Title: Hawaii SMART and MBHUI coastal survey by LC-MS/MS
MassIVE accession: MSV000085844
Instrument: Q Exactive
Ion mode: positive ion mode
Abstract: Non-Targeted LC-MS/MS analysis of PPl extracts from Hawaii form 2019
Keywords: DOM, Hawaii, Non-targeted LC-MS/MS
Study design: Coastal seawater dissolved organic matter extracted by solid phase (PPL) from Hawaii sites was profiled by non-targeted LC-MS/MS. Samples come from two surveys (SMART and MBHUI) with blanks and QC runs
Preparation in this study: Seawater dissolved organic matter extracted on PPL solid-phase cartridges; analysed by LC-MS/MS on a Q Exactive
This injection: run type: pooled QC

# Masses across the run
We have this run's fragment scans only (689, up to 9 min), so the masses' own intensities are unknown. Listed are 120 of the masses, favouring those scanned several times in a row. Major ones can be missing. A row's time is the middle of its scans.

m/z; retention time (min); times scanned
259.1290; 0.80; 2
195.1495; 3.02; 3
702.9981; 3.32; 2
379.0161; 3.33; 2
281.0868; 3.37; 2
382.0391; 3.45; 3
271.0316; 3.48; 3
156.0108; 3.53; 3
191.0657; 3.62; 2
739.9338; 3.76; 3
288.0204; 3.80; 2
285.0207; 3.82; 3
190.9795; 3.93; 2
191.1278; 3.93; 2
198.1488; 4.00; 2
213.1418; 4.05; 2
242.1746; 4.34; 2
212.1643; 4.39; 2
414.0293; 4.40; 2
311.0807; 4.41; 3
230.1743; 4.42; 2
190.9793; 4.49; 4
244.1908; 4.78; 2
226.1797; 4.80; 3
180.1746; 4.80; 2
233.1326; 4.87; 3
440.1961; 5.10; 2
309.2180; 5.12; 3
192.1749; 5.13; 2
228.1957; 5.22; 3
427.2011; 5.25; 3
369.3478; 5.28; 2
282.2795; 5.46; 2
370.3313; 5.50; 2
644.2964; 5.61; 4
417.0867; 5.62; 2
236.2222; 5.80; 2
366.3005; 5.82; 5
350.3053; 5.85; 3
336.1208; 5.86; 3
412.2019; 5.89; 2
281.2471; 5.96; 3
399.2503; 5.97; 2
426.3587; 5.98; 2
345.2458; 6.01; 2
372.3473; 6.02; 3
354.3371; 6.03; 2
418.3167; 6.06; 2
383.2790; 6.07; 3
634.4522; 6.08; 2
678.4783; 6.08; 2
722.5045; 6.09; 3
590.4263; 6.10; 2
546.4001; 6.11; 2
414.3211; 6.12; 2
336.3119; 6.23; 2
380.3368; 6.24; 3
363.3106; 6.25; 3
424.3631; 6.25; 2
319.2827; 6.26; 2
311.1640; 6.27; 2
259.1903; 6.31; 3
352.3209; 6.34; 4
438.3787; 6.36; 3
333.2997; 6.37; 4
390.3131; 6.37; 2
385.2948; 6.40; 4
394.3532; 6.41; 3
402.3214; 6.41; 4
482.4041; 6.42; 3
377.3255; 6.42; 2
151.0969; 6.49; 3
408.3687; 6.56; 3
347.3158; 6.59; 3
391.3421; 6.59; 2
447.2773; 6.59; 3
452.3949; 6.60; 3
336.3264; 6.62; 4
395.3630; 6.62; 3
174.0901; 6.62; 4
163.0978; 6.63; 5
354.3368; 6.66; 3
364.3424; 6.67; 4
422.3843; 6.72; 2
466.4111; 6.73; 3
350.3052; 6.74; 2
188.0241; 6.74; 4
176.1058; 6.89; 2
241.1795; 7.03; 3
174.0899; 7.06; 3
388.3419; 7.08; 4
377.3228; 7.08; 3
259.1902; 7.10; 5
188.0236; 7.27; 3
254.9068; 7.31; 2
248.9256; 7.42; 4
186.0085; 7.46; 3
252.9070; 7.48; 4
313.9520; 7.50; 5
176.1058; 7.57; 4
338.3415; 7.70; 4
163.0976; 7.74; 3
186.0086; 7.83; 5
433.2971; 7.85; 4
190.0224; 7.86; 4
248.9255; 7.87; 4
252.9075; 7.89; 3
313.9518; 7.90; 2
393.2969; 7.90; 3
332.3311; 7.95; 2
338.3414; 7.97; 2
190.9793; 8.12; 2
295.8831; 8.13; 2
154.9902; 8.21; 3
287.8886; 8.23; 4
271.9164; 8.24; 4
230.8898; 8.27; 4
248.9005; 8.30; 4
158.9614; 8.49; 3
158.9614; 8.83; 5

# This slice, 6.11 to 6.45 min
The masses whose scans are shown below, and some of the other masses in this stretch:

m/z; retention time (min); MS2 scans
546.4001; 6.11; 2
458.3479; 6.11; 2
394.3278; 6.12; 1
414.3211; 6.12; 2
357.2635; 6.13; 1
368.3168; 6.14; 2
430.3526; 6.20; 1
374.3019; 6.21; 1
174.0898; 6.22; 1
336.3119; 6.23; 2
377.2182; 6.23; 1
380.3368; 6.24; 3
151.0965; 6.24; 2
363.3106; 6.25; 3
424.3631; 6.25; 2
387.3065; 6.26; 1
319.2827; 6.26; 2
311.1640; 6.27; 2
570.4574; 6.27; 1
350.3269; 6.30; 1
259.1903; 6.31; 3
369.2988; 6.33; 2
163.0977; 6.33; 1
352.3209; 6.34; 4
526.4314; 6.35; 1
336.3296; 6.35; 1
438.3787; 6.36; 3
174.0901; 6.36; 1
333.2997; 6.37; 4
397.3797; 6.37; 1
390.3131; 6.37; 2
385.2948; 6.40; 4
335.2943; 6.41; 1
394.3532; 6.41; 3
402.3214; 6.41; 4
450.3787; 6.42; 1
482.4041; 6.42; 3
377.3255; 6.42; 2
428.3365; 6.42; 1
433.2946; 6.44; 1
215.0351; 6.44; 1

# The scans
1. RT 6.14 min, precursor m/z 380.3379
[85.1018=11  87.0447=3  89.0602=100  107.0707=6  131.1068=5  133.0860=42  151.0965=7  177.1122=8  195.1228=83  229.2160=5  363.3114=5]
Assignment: [M+NH4]+ of C20H42O5; a weak lead is 3,6,9,12-Tetraoxatetracosan-1-ol, CCCCCCCCCCCCOCCOCCOCCOCCO or something close to it. Likely class: Organooxygen compounds.

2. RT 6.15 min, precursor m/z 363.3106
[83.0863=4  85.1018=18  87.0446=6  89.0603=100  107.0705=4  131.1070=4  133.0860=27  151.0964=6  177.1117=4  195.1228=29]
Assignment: Comes out with scan 1, and the two masses fit one molecule, C20H42O5, as [M+NH4]+ there and [M+H]+ here. [M+H]+ of C20H42O5; a weak lead is 3,6,9,12-Tetraoxatetracosan-1-ol, CCCCCCCCCCCCOCCOCCOCCOCCO or something close to it. Likely class: Organooxygen compounds.
Ranked candidates for C20H42O5 [M+H]+:
3,6,9,12-Tetraoxatetracosan-1-ol, CCCCCCCCCCCCOCCOCCOCCOCCO, p=30%
2-[2-[2-[2-(3-methylundecoxy)ethoxy]ethoxy]ethoxy]ethanol, CCCCCCCCC(C)CCOCCOCCOCCOCCO, p=3%
other, p=67%

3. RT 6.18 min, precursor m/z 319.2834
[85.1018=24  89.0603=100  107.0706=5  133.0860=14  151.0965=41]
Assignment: Level 3: C18H38O4 | [M+H]+ | Triethylene Glycol Monododecyl Ether or isomer | O(CCOCCO)CCOCCCCCCCCCCCC Branching and double-bond position are not determined by this spectrum.

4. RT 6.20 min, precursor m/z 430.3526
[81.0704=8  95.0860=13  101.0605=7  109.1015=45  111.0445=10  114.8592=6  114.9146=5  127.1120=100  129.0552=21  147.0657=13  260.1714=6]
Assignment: Best ion formula, uncertain: C24H48NO5+.

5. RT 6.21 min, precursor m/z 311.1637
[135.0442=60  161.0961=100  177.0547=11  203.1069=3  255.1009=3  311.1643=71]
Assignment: [M+H]+ of Avobenzone (C20H22O3); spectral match. COc1ccc(C(=O)CC(=O)c2ccc(C(C)(C)C)cc2)cc1. Belongs to Phenylpropanoids and polyketides / Linear 1,3-diarylpropanoids.

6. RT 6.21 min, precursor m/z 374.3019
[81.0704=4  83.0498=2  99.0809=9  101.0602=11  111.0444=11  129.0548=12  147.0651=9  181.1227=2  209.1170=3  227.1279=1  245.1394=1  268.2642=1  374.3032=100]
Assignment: Ion formula C22H41NNaO2+; adduct and structure open. This ion alone may not settle the call.

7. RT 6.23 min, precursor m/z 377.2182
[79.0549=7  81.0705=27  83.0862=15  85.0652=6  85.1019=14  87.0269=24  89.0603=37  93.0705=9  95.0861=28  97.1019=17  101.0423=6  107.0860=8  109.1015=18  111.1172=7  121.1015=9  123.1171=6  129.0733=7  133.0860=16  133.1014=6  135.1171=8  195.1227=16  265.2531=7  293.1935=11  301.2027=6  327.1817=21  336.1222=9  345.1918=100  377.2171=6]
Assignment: Assigned product ions: 345.1918 C17H29O7+, 95.0861 C7H11+, 89.0603 C4H9O2+. Best ion formula, uncertain: C18H33O8+.

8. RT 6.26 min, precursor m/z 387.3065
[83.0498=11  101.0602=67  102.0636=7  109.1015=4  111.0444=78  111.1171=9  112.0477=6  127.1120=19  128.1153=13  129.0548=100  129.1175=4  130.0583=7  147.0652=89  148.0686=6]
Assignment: Fragments with one fitting formula: 129.0548 C6H9O3+, 127.1120 C8H15O+, 111.0444 C6H7O2+, 101.0602 C5H9O2+, 83.0498 C5H7O+. No confident formula. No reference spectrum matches.

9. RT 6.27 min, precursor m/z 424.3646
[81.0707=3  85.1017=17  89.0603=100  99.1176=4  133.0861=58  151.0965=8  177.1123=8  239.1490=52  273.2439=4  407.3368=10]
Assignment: [M+NH4]+ of C22H46O6; probably Laureth-5, CCCCCCCCCCCCOCCOCCOCCOCCOCCO or a near isomer. Likely class: Organooxygen compounds.

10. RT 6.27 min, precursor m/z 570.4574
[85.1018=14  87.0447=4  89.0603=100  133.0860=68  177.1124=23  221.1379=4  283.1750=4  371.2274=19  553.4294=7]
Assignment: Assigned product ions: 133.0860 C6H13O3+, 89.0603 C4H9O2+. Ion C29H64NO9+, likely [M+NH4]+ of C29H60O9; structure open. Likely class: Organooxygen compounds.
Ranked candidates for C29H60O9 [M+NH4]+:
CCCCCCCCCCCC(C)OCCOCCOCCOCCOCCOCCOCCOCCO, p=26%
CCCCCCCCCCCCCOCCOCCOCCOCCOCCOCCOCCOCCO, p=14%
CCCCCCCCCCC(CC)OCCOCCOCCOCCOCCOCCOCCOCCO (in silico), p=4%
CCCCCCC(CCCCCC)OCCOCCOCCOCCOCCOCCOCCOCCO (in silico), p=3%
other, p=53%

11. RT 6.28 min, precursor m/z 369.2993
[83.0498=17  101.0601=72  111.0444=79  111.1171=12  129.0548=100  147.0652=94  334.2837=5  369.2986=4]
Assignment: Fragment formulas: 147.0652 C6H11O4+, 129.0548 C6H9O3+, 111.1171 C8H15+, 111.0444 C6H7O2+, 101.0601 C5H9O2+, 83.0498 C5H7O+. Ion C22H41O4+, likely [M+H]+ of C22H40O4; structure open. Likely class: Fatty Acyls.

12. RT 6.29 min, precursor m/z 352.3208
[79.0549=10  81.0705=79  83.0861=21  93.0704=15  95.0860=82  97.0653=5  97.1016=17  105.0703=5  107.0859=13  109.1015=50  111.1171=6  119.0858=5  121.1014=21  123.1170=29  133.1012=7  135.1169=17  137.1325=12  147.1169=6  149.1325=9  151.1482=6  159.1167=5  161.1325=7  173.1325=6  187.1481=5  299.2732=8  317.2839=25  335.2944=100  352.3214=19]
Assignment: Mass differences fit NH3 to 335.2944, H2O + NH3 to 317.2839. Assigned product ions: 335.2944 C22H39O2+, 95.0860 C7H11+. A weak lead: FA 22:3, C22H38O2, [M+NH4]+.

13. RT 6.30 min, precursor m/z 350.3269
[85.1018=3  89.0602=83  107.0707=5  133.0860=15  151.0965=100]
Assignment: [M+NH4]+ of C19H40O4; a weak lead is 2-[2-(2-tridecoxyethoxy)ethoxy]ethanol, CCCCCCCCCCCCCOCCOCCOCCO or something close to it. Likely class: Organooxygen compounds.

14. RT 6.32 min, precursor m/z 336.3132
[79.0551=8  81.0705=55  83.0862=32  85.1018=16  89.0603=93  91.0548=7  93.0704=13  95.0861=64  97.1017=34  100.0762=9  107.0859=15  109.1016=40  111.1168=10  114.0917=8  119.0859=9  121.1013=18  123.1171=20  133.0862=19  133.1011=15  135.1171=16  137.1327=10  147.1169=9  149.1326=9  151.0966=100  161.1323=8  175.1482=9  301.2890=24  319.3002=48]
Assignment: Fragments with one fitting formula: 109.1016 C8H13+, 97.1017 C7H13+, 95.0861 C7H11+, 89.0603 C4H9O2+, 81.0705 C6H9+. No confident formula. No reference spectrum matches.

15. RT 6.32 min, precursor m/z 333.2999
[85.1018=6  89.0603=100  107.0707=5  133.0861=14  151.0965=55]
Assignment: Comes out with scan 13, and the two masses fit one molecule, C19H40O4, as [M+NH4]+ there and [M+H]+ here. [M+H]+ of C19H40O4; a weak lead is 2-[2-(2-tridecoxyethoxy)ethoxy]ethanol, CCCCCCCCCCCCCOCCOCCOCCO or something close to it. Likely class: Organooxygen compounds.

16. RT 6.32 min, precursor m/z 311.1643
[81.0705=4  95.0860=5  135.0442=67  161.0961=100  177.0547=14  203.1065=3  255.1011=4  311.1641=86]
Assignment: [M+H]+, C20H22O3, COc1ccc(C(=O)CC(=O)c2ccc(C(C)(C)C)cc2)cc1, Avobenzone [level 2] Regioisomers cannot be ruled out by MS2. (Phenylpropanoids and polyketides > Linear 1,3-diarylpropanoids)

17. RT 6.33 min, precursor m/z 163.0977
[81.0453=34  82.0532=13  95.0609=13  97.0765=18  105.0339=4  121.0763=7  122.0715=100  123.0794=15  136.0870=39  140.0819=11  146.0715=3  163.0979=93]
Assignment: Assigned product ions: 136.0870 C7H10N3+, 122.0715 C6H8N3+. Ion formula C8H11N4+; adduct and structure open.

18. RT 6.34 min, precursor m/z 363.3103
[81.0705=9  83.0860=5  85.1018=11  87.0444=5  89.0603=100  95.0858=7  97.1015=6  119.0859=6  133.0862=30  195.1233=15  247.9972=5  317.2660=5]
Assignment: This mass peaks at the same time as that of scan 1, and together they fit one molecule, C20H42O5, as [M+NH4]+ there and [M+H]+ here. That would make the ion C20H43O5+.

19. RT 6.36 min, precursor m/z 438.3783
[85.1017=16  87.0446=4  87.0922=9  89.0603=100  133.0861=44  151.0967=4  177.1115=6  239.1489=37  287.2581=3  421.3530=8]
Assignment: Fragment formulas: 421.3530 C23H49O6+, 239.1489 C10H23O6+, 85.1017 C6H13+. Ion C23H52NO6+, likely [M+NH4]+ of C23H48O6; structure open. Likely class: Organooxygen compounds.

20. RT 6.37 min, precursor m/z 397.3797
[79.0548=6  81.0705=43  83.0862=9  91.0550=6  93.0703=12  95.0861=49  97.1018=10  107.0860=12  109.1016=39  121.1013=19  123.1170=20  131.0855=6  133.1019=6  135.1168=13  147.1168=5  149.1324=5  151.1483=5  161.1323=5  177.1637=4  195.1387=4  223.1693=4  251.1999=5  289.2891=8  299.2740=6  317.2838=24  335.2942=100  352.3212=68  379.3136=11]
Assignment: Fragments with one fitting formula: 123.1170 C9H15+, 121.1013 C9H13+, 109.1016 C8H13+, 95.0861 C7H11+, 81.0705 C6H9+. No confident formula. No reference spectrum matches.

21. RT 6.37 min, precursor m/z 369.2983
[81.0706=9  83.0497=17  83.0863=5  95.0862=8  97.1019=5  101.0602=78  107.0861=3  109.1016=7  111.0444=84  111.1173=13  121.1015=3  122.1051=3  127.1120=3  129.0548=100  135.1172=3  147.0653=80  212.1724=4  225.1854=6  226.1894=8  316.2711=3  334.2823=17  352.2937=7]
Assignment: Ion C22H41O4+, likely [M+H]+ of C22H40O4; structure open. Likely class: Fatty Acyls.

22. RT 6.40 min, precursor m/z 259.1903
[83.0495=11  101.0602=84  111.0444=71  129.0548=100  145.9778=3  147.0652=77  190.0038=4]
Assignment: [M+H]+ of C14H26O4; probably Mono(2-ethylhexyl) adipate, CCCCC(CC)COC(=O)CCCCC(=O)O or a near isomer. Likely class: Fatty Acyls.
Ranked candidates for C14H26O4 [M+H]+:
Mono(2-ethylhexyl) adipate, CCCCC(CC)COC(=O)CCCCC(=O)O, p=40%
Diisobutyl adipate, CC(C)COC(=O)CCCCC(=O)OCC(C)C, p=4%
other, p=56%

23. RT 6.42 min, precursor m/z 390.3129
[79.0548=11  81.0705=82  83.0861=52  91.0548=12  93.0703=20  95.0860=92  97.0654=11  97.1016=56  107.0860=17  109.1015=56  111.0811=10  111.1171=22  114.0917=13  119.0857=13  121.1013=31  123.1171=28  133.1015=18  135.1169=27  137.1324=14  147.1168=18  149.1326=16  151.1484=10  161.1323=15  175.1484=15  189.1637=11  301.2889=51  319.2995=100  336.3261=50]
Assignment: Fragments with one fitting formula: 109.1015 C8H13+, 97.1016 C7H13+, 95.0860 C7H11+, 83.0861 C6H11+, 81.0705 C6H9+. No confident formula. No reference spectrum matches.

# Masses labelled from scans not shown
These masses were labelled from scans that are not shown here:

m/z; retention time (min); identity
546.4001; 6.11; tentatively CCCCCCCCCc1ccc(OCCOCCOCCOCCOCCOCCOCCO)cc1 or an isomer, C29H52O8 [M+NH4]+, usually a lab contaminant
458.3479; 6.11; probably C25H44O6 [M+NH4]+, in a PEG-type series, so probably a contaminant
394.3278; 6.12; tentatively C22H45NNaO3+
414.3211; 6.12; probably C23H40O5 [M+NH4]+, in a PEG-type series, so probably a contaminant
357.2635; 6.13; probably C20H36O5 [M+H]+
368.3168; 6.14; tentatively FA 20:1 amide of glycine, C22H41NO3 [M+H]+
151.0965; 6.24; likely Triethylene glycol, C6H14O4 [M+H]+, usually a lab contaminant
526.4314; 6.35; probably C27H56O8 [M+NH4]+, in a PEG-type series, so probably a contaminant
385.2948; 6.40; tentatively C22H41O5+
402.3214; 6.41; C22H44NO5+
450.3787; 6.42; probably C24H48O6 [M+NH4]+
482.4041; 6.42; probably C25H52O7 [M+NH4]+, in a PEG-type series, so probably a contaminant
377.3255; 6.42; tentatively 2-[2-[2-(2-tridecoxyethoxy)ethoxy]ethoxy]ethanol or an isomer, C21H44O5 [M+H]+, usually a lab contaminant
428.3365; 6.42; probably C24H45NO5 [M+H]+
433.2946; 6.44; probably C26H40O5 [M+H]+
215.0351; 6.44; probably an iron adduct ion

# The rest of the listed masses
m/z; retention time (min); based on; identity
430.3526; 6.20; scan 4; tentatively C24H48NO5+
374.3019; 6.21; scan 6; probably C22H41NNaO2+
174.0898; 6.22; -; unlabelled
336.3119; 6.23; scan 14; unlabelled
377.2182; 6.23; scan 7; tentatively C18H33O8+
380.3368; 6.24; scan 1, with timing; probably [M+NH4]+ of the molecule that gives 363.3106 (tentatively 3,6,9,12-Tetraoxatetracosan-1-ol or an isomer), usually a lab contaminant
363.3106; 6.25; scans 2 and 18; tentatively 3,6,9,12-Tetraoxatetracosan-1-ol or an isomer, C20H42O5 [M+H]+, usually a lab contaminant
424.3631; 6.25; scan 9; likely Laureth-5 or an isomer, C22H46O6 [M+NH4]+, usually a lab contaminant
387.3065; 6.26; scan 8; unlabelled
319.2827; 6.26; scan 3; tentatively Triethylene Glycol Monododecyl Ether or an isomer, C18H38O4 [M+H]+, usually a lab contaminant
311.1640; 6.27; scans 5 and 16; putatively Avobenzone, C20H22O3 [M+H]+
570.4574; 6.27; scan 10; probably C29H60O9 [M+NH4]+, in a PEG-type series, so probably a contaminant
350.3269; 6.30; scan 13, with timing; probably [M+NH4]+ of the molecule that gives 333.2997 (tentatively 2-[2-(2-tridecoxyethoxy)ethoxy]ethanol or an isomer), usually a lab contaminant
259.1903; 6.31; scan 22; likely Mono(2-ethylhexyl) adipate or an isomer, C14H26O4 [M+H]+, usually a lab contaminant
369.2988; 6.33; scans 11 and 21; probably C22H40O4 [M+H]+
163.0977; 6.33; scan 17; C8H11N4+
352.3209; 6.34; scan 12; tentatively FA 22:3, C22H38O2 [M+NH4]+
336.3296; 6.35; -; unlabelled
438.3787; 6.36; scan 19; probably C23H48O6 [M+NH4]+, in a PEG-type series, so probably a contaminant
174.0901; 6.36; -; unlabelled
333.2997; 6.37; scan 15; tentatively 2-[2-(2-tridecoxyethoxy)ethoxy]ethanol or an isomer, C19H40O4 [M+H]+, usually a lab contaminant
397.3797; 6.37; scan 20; unlabelled
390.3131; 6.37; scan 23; unlabelled
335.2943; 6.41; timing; probably [M+H]+ of the molecule that gives 352.3209 (tentatively FA 22:3)
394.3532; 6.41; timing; probably [M+NH4]+ of the molecule that gives 377.3255 (C21H44O5), usually a lab contaminant

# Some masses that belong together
- At 6.25 min, 2 masses probably come from one molecule, tentatively 3,6,9,12-Tetraoxatetracosan-1-ol or an isomer (C20H42O5), usually a lab contaminant: 363.3106 [M+H]+ and 380.3368 [M+NH4]+.
- At 6.34 min, 2 masses probably come from one molecule, tentatively FA 22:3 (C22H38O2): 352.3209 [M+NH4]+ and 335.2943 [M+H]+.
- At 6.37 min, 2 masses probably come from one molecule, tentatively 2-[2-(2-tridecoxyethoxy)ethoxy]ethanol or an isomer (C19H40O4), usually a lab contaminant: 333.2997 [M+H]+ and 350.3269 [M+NH4]+.
- At 6.42 min, 2 masses probably come from one molecule, tentatively 2-[2-[2-(2-tridecoxyethoxy)ethoxy]ethoxy]ethanol or an isomer (C21H44O5), usually a lab contaminant: 377.3255 [M+H]+ and 394.3532 [M+NH4]+.